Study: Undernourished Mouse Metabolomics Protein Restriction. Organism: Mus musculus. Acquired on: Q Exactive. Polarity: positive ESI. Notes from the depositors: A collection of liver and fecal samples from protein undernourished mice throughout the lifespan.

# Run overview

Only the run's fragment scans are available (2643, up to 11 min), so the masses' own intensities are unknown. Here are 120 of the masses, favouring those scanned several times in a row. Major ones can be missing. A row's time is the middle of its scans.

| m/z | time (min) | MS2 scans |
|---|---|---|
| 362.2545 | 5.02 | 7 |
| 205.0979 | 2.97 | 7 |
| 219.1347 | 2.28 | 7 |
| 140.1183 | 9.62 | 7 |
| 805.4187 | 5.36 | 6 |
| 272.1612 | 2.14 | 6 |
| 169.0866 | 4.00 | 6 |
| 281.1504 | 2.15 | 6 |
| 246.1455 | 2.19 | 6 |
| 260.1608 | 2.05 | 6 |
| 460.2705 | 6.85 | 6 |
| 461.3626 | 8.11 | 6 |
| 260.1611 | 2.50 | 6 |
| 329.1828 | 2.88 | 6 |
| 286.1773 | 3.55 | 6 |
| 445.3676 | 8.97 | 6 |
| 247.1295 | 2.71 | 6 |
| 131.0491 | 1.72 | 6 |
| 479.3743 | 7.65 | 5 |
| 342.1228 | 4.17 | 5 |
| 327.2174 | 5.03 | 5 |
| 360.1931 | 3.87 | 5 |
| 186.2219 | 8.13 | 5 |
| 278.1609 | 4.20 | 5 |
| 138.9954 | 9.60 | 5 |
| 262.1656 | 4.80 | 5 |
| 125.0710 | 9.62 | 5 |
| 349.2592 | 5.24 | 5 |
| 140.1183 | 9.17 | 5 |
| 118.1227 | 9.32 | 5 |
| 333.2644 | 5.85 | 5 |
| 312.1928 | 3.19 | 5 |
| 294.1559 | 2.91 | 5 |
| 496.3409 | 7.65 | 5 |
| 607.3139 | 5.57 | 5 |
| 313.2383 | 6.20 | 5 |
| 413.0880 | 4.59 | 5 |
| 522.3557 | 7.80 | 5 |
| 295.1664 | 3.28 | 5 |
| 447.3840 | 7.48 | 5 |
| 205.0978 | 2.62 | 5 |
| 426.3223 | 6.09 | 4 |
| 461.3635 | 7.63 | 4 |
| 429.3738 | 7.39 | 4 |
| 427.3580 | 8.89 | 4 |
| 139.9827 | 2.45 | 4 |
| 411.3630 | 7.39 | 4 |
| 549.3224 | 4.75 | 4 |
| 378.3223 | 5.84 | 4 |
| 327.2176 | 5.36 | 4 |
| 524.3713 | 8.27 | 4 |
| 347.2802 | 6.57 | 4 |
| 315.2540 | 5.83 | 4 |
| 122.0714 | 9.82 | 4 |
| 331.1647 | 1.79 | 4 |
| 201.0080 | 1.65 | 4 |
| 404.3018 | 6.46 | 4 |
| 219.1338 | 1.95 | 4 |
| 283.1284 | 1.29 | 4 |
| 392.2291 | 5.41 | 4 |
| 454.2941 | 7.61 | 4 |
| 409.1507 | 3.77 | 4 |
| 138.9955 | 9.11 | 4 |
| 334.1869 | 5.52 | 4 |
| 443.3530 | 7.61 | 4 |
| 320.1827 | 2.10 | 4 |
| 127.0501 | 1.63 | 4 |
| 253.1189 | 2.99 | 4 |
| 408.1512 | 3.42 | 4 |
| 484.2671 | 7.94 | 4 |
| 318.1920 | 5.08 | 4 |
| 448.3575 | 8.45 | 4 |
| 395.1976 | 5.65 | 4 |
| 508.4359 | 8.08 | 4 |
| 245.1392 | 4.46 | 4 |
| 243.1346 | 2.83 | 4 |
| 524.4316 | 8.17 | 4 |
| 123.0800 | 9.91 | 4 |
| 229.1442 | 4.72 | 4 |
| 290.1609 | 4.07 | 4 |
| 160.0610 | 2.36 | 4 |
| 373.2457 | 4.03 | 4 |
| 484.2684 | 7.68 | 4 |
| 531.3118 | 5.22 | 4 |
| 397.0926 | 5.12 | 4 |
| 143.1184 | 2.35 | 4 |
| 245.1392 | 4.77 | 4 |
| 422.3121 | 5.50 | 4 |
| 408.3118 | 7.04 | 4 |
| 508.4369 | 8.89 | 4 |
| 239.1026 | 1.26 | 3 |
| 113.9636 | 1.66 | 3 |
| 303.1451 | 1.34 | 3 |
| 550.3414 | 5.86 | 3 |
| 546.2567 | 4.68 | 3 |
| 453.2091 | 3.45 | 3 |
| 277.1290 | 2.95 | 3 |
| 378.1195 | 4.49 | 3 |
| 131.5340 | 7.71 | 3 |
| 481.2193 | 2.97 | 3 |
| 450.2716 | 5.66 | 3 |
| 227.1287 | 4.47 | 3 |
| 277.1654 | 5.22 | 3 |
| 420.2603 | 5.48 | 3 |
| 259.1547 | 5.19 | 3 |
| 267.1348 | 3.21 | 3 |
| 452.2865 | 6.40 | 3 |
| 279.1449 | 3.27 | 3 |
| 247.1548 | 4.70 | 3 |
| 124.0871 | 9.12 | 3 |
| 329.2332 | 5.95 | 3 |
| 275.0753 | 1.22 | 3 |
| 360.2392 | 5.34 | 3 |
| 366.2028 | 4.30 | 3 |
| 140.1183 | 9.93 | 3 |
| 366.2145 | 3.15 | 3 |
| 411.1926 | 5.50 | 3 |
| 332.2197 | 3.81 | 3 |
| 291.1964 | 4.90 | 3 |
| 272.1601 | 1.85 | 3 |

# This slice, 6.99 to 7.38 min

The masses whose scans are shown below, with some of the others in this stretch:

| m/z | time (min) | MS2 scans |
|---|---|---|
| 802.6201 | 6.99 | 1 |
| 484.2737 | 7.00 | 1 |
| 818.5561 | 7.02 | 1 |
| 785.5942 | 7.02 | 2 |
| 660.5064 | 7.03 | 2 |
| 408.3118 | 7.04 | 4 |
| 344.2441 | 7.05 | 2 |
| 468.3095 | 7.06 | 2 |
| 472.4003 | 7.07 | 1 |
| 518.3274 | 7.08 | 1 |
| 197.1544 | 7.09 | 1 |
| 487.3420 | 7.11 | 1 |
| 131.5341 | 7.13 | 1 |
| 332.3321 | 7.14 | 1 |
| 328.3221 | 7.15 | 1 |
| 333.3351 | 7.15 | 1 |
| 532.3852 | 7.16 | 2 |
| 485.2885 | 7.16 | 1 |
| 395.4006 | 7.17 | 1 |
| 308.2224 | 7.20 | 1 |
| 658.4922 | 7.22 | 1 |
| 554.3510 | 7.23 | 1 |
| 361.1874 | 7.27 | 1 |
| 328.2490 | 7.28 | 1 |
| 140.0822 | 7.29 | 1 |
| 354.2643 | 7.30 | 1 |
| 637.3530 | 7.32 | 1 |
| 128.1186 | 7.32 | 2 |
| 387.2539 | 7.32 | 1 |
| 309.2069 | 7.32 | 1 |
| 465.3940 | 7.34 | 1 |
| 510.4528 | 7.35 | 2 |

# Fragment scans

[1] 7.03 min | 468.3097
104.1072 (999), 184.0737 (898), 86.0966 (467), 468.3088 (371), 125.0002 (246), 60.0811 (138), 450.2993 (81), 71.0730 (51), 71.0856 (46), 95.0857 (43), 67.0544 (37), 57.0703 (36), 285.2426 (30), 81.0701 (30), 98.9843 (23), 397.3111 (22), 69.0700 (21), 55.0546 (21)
[M+H]+ of LPC 14:0, C22H46NO7P (rule-based lipid annotation). The spectrum gives chain length, not branching or attachment site.
Peak assignments: 60.0811 C3H10N+ | 71.0856 C5H11+ | 86.0966 C5H12N+ | 95.0857 C7H11+ | 104.1072 C5H14NO+ | 125.0002 C2H6O4P+ | 184.0737 C5H15NO4P+ | 450.2993 C22H45NO6P+ | 468.3088 C22H47NO7P+ (precursor)

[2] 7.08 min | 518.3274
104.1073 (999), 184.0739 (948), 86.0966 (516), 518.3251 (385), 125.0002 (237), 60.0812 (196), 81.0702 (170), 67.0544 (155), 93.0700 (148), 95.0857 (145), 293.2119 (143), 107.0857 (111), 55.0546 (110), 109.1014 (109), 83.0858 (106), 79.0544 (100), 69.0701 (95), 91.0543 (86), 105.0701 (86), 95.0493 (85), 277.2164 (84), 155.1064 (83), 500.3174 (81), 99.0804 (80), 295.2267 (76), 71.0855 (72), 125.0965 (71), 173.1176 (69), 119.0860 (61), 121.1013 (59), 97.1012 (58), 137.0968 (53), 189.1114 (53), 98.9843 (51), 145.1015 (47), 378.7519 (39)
lysophosphatidylcholine; LPC 18:3; C26H48NO7P; [M+H]+.
Peak assignments: 55.0546 C4H7+ | 60.0812 C3H10N+ | 67.0544 C5H7+ | 69.0701 C5H9+ | 71.0855 C5H11+ | 79.0544 C6H7+ | 81.0702 C6H9+ | 83.0858 C6H11+ | 86.0966 C5H12N+ | 91.0543 C7H7+ | 93.0700 C7H9+ | 95.0493 C6H7O+ | 95.0857 C7H11+ | 97.1012 C7H13+ | 98.9843 H4O4P+ | 99.0804 C6H11O+ | 104.1073 C5H14NO+ | 105.0701 C8H9+ | 107.0857 C8H11+ | 109.1014 C8H13+ | 119.0860 C9H11+ | 121.1013 C9H13+ | 125.0002 C2H6O4P+ | 125.0965 C8H13O+ | 137.0968 C9H13O+ | 145.1015 C11H13+ | 155.1064 C9H15O2+ | 173.1176 C9H17O3+ | 184.0739 C5H15NO4P+ | 277.2164 C18H29O2+ | 293.2119 C18H29O3+ | 295.2267 C18H31O3+ | 518.3251 C26H49NO7P+ (precursor)

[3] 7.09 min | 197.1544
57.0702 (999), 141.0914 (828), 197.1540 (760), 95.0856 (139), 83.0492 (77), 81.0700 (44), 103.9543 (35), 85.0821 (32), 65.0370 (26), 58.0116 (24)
Likely formula C12H20O2 ([M+H]+, ion C12H21O2+).
Structure candidates for C12H20O2 [M+H]+, most likely first: 2-tert-butyl-5,5-dimethylcyclohexane-1,3-dione, CC1(C)CC(=O)C(C(C)(C)C)C(=O)C1: 0.44 | 5,5-dimethyl-3-(2-methylpropoxy)cyclohex-2-en-1-one, CC(C)COC1=CC(=O)CC(C)(C)C1: 0.06 | not listed: 0.50
Peak assignments: 57.0702 C4H9+ | 81.0700 C6H9+ | 83.0492 C5H7O+ | 95.0856 C7H11+ | 141.0914 C8H13O2+ | 197.1540 C12H21O2+ (precursor)

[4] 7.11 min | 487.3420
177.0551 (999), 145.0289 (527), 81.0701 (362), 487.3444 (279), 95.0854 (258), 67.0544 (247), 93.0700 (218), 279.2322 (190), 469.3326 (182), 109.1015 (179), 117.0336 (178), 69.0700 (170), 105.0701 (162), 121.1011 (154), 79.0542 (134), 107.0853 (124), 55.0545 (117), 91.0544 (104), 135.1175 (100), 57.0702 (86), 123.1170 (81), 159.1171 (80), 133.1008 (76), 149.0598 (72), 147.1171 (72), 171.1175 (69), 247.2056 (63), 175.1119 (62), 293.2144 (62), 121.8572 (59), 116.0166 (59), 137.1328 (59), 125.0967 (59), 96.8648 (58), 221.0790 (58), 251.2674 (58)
Composition C30H47O5+; not identified further.
Peak assignments: 55.0545 C4H7+ | 57.0702 C4H9+ | 67.0544 C5H7+ | 69.0700 C5H9+ | 79.0542 C6H7+ | 81.0701 C6H9+ | 91.0544 C7H7+ | 93.0700 C7H9+ | 95.0854 C7H11+ | 105.0701 C8H9+ | 107.0853 C8H11+ | 109.1015 C8H13+ | 117.0336 C8H5O+ | 121.1011 C9H13+ | 123.1170 C9H15+ | 125.0967 C8H13O+ | 133.1008 C10H13+ | 135.1175 C10H15+ | 137.1328 C10H17+ | 145.0289 C9H5O2+ | 147.1171 C11H15+ | 149.0598 C9H9O2+ | 159.1171 C12H15+ | 171.1175 C13H15+ | 175.1119 C12H15O+ | 177.0551 C10H9O3+ | 247.2056 C17H27O+ | 279.2322 C18H31O2+ | 469.3326 C30H45O4+ | 487.3444 C30H47O5+ (precursor)

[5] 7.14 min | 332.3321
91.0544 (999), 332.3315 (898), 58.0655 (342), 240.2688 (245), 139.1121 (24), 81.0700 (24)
Composition C23H42N+; not identified further. Likely class: Benzene and substituted derivatives.
Peak assignments: 58.0655 C3H8N+ | 91.0544 C7H7+ | 240.2688 C16H34N+ | 332.3315 C23H42N+ (precursor)

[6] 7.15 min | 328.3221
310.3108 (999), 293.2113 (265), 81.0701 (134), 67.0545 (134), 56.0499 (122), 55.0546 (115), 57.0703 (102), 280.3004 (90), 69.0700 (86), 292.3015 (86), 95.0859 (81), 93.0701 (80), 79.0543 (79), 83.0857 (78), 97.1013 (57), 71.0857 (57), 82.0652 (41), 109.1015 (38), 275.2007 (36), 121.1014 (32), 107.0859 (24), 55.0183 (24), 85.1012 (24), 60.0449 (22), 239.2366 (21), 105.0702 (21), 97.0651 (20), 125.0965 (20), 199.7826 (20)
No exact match. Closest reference: SPB 17:1;O2 ([M+H]+ 286.2741), shifted by +42.0470 (+C3H6). That gives C20H41NO2 ([M+H]+). Suggests C3H6 more (longer chain). The formula is firmer than the structure.
Peak assignments: 55.0546 C4H7+ | 56.0499 C3H6N+ | 57.0703 C4H9+ | 60.0449 C2H6NO+ | 67.0545 C5H7+ | 69.0700 C5H9+ | 71.0857 C5H11+ | 79.0543 C6H7+ | 81.0701 C6H9+ | 82.0652 C5H8N+ | 83.0857 C6H11+ | 85.1012 C6H13+ | 93.0701 C7H9+ | 95.0859 C7H11+ | 97.0651 C6H9O+ | 97.1013 C7H13+ | 107.0859 C8H11+ | 109.1015 C8H13+ | 121.1014 C9H13+ | 125.0965 C8H13O+ | 280.3004 C19H38N+ | 292.3015 C20H38N+ | 310.3108 C20H40NO+

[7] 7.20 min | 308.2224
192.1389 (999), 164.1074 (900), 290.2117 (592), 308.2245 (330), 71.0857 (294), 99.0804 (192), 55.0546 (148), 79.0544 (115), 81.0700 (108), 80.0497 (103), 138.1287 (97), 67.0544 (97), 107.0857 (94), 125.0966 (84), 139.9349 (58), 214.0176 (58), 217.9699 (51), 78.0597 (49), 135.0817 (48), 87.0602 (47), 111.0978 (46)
Composition C18H30NO3+; not identified further.
Peak assignments: 55.0546 C4H7+ | 67.0544 C5H7+ | 71.0857 C5H11+ | 79.0544 C6H7+ | 80.0497 C5H6N+ | 81.0700 C6H9+ | 99.0804 C6H11O+ | 107.0857 C8H11+ | 125.0966 C8H13O+ | 138.1287 C9H16N+ | 164.1074 C10H14NO+ | 192.1389 C12H18NO+ | 290.2117 C18H28NO2+ | 308.2245 C18H30NO3+ (precursor)

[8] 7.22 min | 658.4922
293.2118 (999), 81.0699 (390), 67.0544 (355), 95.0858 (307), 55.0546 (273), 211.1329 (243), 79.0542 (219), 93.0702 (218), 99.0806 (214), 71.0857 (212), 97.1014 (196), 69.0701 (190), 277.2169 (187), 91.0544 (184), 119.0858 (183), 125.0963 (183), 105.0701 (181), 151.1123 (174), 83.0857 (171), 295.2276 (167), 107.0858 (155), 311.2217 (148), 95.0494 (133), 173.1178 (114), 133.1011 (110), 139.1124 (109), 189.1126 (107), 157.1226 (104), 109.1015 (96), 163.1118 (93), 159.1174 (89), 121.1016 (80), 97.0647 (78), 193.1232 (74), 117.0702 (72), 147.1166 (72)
Candidate ion formulas, none certain: C36H68NO9+ 0.37. Low-mass fragments fit 173.1178 C9H17O3+, 159.1174 C12H15+, 157.1226 C9H17O2+, 151.1123 C10H15O+, 147.1166 C11H15+, 139.1124 C9H15O+, 133.1011 C10H13+, 125.0963 C8H13O+, 121.1016 C9H13+, 119.0858 C9H11+, 117.0702 C9H9+, 109.1015 C8H13+, 107.0858 C8H11+, 105.0701 C8H9+, 99.0806 C6H11O+, 97.1014 C7H13+, 95.0858 C7H11+, 95.0494 C6H7O+, 93.0702 C7H9+, 91.0544 C7H7+, 83.0857 C6H11+, 81.0699 C6H9+, 79.0542 C6H7+, 71.0857 C5H11+, 69.0701 C5H9+, 67.0544 C5H7+, 55.0546 C4H7+.

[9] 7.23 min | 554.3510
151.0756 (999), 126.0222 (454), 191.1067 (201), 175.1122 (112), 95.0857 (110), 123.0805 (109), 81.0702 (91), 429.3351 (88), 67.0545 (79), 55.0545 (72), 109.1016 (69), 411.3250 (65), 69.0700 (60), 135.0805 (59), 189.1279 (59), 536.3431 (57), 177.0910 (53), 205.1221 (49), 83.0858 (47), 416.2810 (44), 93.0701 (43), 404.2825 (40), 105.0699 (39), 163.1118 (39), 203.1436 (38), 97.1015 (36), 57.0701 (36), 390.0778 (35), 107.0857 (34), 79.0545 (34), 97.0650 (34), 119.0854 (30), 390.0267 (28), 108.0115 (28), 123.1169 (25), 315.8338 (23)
Likely formula C30H51NO6S ([M+H]+, ion C30H52NO6S+). Likely class: Prenol lipids.
Structure candidates for C30H51NO6S [M+H]+, most likely first: Cc1c(O)cc2c(c1C)OC(C)(CCCC(C)CCCC(C)CCCC(C)C(=O)NCCS(=O)(=O)O)CC2 (in silico): 0.20 | not listed: 0.80
Peak assignments: 55.0545 C4H7+ | 67.0545 C5H7+ | 69.0700 C5H9+ | 81.0702 C6H9+ | 83.0858 C6H11+ | 93.0701 C7H9+ | 95.0857 C7H11+ | 109.1016 C8H13+ | 123.0805 C8H11O+ | 126.0222 C2H8NO3S+ | 135.0805 C9H11O+ | 151.0756 C9H11O2+ | 175.1122 C12H15O+ | 177.0910 C11H13O2+ | 189.1279 C13H17O+ | 191.1067 C12H15O2+ | 205.1221 C13H17O2+ | 411.3250 C28H43O2+ | 416.2810 C25H38NO4+ | 536.3431 C30H50NO5S+

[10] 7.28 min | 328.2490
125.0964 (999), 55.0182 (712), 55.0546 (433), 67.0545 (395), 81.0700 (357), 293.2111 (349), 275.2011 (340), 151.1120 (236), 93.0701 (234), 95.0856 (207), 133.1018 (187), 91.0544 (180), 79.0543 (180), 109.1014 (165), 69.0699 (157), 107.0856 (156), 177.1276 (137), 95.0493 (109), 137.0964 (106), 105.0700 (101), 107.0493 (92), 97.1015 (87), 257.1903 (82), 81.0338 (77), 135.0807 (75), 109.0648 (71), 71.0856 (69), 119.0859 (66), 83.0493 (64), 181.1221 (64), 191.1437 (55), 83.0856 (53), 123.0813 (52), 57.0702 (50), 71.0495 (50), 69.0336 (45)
Composition C18H34NO4+; not identified further.
Peak assignments: 55.0182 C3H3O+ | 55.0546 C4H7+ | 57.0702 C4H9+ | 67.0545 C5H7+ | 69.0336 C4H5O+ | 69.0699 C5H9+ | 71.0495 C4H7O+ | 71.0856 C5H11+ | 79.0543 C6H7+ | 81.0338 C5H5O+ | 81.0700 C6H9+ | 83.0493 C5H7O+ | 83.0856 C6H11+ | 91.0544 C7H7+ | 93.0701 C7H9+ | 95.0493 C6H7O+ | 95.0856 C7H11+ | 97.1015 C7H13+ | 105.0700 C8H9+ | 107.0493 C7H7O+ | 107.0856 C8H11+ | 109.0648 C7H9O+ | 109.1014 C8H13+ | 119.0859 C9H11+ | 123.0813 C8H11O+ | 125.0964 C8H13O+ | 133.1018 C10H13+ | 135.0807 C9H11O+ | 137.0964 C9H13O+ | 151.1120 C10H15O+ | 177.1276 C12H17O+ | 181.1221 C11H17O2+ | 257.1903 C18H25O+ | 275.2011 C18H27O2+ | 293.2111 C18H29O3+

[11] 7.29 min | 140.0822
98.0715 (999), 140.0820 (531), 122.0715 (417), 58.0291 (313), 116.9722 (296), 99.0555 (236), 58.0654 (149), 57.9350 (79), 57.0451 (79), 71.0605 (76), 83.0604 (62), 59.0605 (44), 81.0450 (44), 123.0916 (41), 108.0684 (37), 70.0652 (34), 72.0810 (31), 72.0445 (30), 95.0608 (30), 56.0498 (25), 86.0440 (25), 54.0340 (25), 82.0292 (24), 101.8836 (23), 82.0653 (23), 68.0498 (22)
Likely formula C6H9N3O ([M+H]+, ion C6H10N3O+).
Peak assignments: 57.0451 C2H5N2+ | 58.0291 C2H4NO+ | 58.0654 C3H8N+ | 59.0605 C2H7N2+ | 71.0605 C3H7N2+ | 81.0450 C4H5N2+ | 83.0604 C4H7N2+ | 98.0715 C4H8N3+ | 99.0555 C4H7N2O+ | 122.0715 C6H8N3+ | 140.0820 C6H10N3O+ (precursor)

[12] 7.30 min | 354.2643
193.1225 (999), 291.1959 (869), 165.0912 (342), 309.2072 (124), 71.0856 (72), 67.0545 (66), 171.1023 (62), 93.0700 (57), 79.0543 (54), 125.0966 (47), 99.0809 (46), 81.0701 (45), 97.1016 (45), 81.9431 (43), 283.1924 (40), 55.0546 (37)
Composition C20H36NO4+; not identified further.
Peak assignments: 67.0545 C5H7+ | 71.0856 C5H11+ | 79.0543 C6H7+ | 81.0701 C6H9+ | 93.0700 C7H9+ | 97.1016 C7H13+ | 99.0809 C6H11O+ | 125.0966 C8H13O+ | 165.0912 C10H13O2+ | 171.1023 C9H15O3+ | 193.1225 C12H17O2+ | 291.1959 C18H27O3+ | 309.2072 C18H29O4+

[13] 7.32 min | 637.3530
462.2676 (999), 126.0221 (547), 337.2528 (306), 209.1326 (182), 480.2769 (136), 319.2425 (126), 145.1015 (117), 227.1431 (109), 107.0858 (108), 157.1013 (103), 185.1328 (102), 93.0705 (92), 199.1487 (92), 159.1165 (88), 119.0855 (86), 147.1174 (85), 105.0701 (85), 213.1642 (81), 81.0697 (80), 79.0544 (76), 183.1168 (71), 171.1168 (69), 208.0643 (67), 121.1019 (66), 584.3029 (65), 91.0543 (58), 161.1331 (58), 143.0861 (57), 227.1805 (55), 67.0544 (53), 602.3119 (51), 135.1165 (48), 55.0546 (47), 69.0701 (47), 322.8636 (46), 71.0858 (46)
Likely formula C33H49NO8S ([M+NH4]+, ion C33H53N2O8S+).
Structure candidates for C33H49NO8S [M+NH4]+, most likely first: CC(CCC(=O)NCCS(=O)(=O)O)C1CCC2C3C(O)CC4CC(OC(=O)c5ccccc5)CCC4(C)C3CC(O)C12C (in silico): 0.19 | CC(CCC(=O)NCCS(=O)(=O)O)C1CCC2C3C(O)CC4CC(O)CCC4(C)C3CC(OC(=O)c3ccccc3)C12C (in silico): 0.03 | not listed: 0.78
Peak assignments: 55.0546 C4H7+ | 67.0544 C5H7+ | 69.0701 C5H9+ | 71.0858 C5H11+ | 79.0544 C6H7+ | 81.0697 C6H9+ | 91.0543 C7H7+ | 93.0705 C7H9+ | 105.0701 C8H9+ | 107.0858 C8H11+ | 119.0855 C9H11+ | 121.1019 C9H13+ | 126.0221 C2H8NO3S+ | 135.1165 C10H15+ | 143.0861 C11H11+ | 145.1015 C11H13+ | 147.1174 C11H15+ | 157.1013 C12H13+ | 159.1165 C12H15+ | 161.1331 C12H17+ | 171.1168 C13H15+ | 183.1168 C14H15+ | 185.1328 C14H17+ | 199.1487 C15H19+ | 208.0643 C7H14NO4S+ | 213.1642 C16H21+ | 227.1431 C16H19O+ | 227.1805 C17H23+ | 462.2676 C26H40NO4S+ | 480.2769 C26H42NO5S+ | 584.3029 C33H46NO6S+

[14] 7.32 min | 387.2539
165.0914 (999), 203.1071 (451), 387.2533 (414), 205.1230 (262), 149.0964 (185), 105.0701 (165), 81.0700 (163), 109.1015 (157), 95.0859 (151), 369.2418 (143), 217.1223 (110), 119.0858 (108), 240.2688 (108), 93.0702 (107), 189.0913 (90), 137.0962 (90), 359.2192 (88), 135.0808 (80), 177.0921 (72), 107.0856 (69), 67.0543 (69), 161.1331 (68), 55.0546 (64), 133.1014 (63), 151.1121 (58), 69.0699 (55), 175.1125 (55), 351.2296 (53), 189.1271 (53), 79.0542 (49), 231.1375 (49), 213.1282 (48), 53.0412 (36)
Composition C24H35O4+; not identified further. Likely class: Prenol lipids.
Peak assignments: 55.0546 C4H7+ | 67.0543 C5H7+ | 69.0699 C5H9+ | 79.0542 C6H7+ | 81.0700 C6H9+ | 93.0702 C7H9+ | 95.0859 C7H11+ | 105.0701 C8H9+ | 107.0856 C8H11+ | 109.1015 C8H13+ | 119.0858 C9H11+ | 133.1014 C10H13+ | 135.0808 C9H11O+ | 137.0962 C9H13O+ | 149.0964 C10H13O+ | 151.1121 C10H15O+ | 161.1331 C12H17+ | 165.0914 C10H13O2+ | 175.1125 C12H15O+ | 177.0921 C11H13O2+ | 189.0913 C12H13O2+ | 189.1271 C13H17O+ | 203.1071 C13H15O2+ | 205.1230 C13H17O2+ | 213.1282 C15H17O+ | 217.1223 C14H17O2+ | 231.1375 C15H19O2+ | 369.2418 C24H33O3+ | 387.2533 C24H35O4+ (precursor)

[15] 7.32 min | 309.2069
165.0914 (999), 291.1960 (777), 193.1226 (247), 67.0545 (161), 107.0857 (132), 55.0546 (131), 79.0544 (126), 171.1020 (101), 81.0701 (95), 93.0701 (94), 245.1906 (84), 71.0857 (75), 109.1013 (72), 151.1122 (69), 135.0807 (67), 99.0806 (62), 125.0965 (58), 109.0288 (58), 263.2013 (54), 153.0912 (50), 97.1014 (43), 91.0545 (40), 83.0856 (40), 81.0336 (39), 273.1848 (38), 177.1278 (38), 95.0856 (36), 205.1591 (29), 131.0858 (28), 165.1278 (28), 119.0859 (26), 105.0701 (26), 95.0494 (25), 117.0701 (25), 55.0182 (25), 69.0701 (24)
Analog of FA 18:4;O; mass difference +15.9949, +O. Ion C18H29O4+, neutral C18H28O4. Treat the relationship as a lead only.
Peak assignments: 55.0182 C3H3O+ | 55.0546 C4H7+ | 67.0545 C5H7+ | 69.0701 C5H9+ | 79.0544 C6H7+ | 81.0701 C6H9+ | 83.0856 C6H11+ | 91.0545 C7H7+ | 93.0701 C7H9+ | 95.0494 C6H7O+ | 95.0856 C7H11+ | 97.1014 C7H13+ | 99.0806 C6H11O+ | 105.0701 C8H9+ | 107.0857 C8H11+ | 109.1013 C8H13+ | 117.0701 C9H9+ | 119.0859 C9H11+ | 125.0965 C8H13O+ | 131.0858 C10H11+ | 135.0807 C9H11O+ | 151.1122 C10H15O+ | 153.0912 C9H13O2+ | 165.0914 C10H13O2+ | 171.1020 C9H15O3+ | 177.1278 C12H17O+ | 193.1226 C12H17O2+ | 245.1906 C17H25O+ | 273.1848 C18H25O2+ | 291.1960 C18H27O3+

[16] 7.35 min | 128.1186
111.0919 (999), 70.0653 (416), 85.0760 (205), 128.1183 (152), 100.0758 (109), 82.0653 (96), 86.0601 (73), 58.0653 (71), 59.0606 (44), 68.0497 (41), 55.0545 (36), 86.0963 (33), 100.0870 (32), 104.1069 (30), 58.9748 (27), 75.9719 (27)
Likely formula C6H13N3 ([M+H]+, ion C6H14N3+).
Structure candidates for C6H13N3 [M+H]+, most likely first: 2-(2-methyl-4,5-dihydroimidazol-1-yl)ethanamine, CC1=NCCN1CCN: 0.23 | (2-methyl-1,4,5,6-tetrahydropyrimidin-6-yl)methanamine, CC1=NCCC(CN)N1: 0.06 | 2,6-dimethyl-1,4,5,6-tetrahydropyrimidin-4-amine, CC1=NC(N)CC(C)N1: 0.04 | not listed: 0.67
Peak assignments: 58.0653 C3H8N+ | 59.0606 C2H7N2+ | 68.0497 C4H6N+ | 70.0653 C4H8N+ | 82.0653 C5H8N+ | 85.0760 C4H9N2+ | 111.0919 C6H11N2+ | 128.1183 C6H14N3+ (precursor)

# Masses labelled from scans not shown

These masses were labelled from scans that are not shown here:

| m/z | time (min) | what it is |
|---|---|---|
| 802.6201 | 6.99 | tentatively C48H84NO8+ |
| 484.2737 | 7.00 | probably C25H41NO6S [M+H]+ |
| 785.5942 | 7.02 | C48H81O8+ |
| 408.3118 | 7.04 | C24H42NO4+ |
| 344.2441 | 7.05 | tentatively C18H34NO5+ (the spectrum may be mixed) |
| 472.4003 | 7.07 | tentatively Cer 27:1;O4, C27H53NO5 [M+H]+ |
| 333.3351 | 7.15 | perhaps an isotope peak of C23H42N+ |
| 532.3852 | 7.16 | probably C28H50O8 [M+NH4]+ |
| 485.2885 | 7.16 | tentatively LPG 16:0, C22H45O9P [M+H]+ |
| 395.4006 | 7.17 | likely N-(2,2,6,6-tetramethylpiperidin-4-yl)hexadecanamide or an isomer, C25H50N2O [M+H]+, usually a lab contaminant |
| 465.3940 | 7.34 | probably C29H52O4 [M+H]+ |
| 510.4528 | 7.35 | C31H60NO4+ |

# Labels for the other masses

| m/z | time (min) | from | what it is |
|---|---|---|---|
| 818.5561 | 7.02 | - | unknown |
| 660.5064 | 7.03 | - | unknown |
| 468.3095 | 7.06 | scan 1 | LPC 14:0, C22H46NO7P [M+H]+ |
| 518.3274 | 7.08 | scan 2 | LPC 18:3, C26H48NO7P [M+H]+ |
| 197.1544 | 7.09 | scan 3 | probably C12H20O2 [M+H]+ |
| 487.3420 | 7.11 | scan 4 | C30H47O5+ |
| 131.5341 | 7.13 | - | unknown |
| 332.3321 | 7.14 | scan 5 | C23H42N+ |
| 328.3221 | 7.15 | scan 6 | probably C20H41NO2 [M+H]+ |
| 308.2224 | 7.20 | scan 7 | C18H30NO3+ |
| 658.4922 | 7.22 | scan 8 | unknown |
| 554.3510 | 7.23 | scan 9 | probably C30H51NO6S [M+H]+ |
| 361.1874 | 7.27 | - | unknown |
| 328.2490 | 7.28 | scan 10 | C18H34NO4+ |
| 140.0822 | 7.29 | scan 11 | probably C6H9N3O [M+H]+ |
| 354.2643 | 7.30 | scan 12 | C20H36NO4+ |
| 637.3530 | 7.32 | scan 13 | probably C33H49NO8S [M+NH4]+ |
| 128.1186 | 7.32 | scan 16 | probably C6H13N3 [M+H]+ |
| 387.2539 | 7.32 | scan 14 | C24H35O4+ |
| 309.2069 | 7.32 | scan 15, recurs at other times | C18H29O4+ (perhaps background, or a peak's tail) |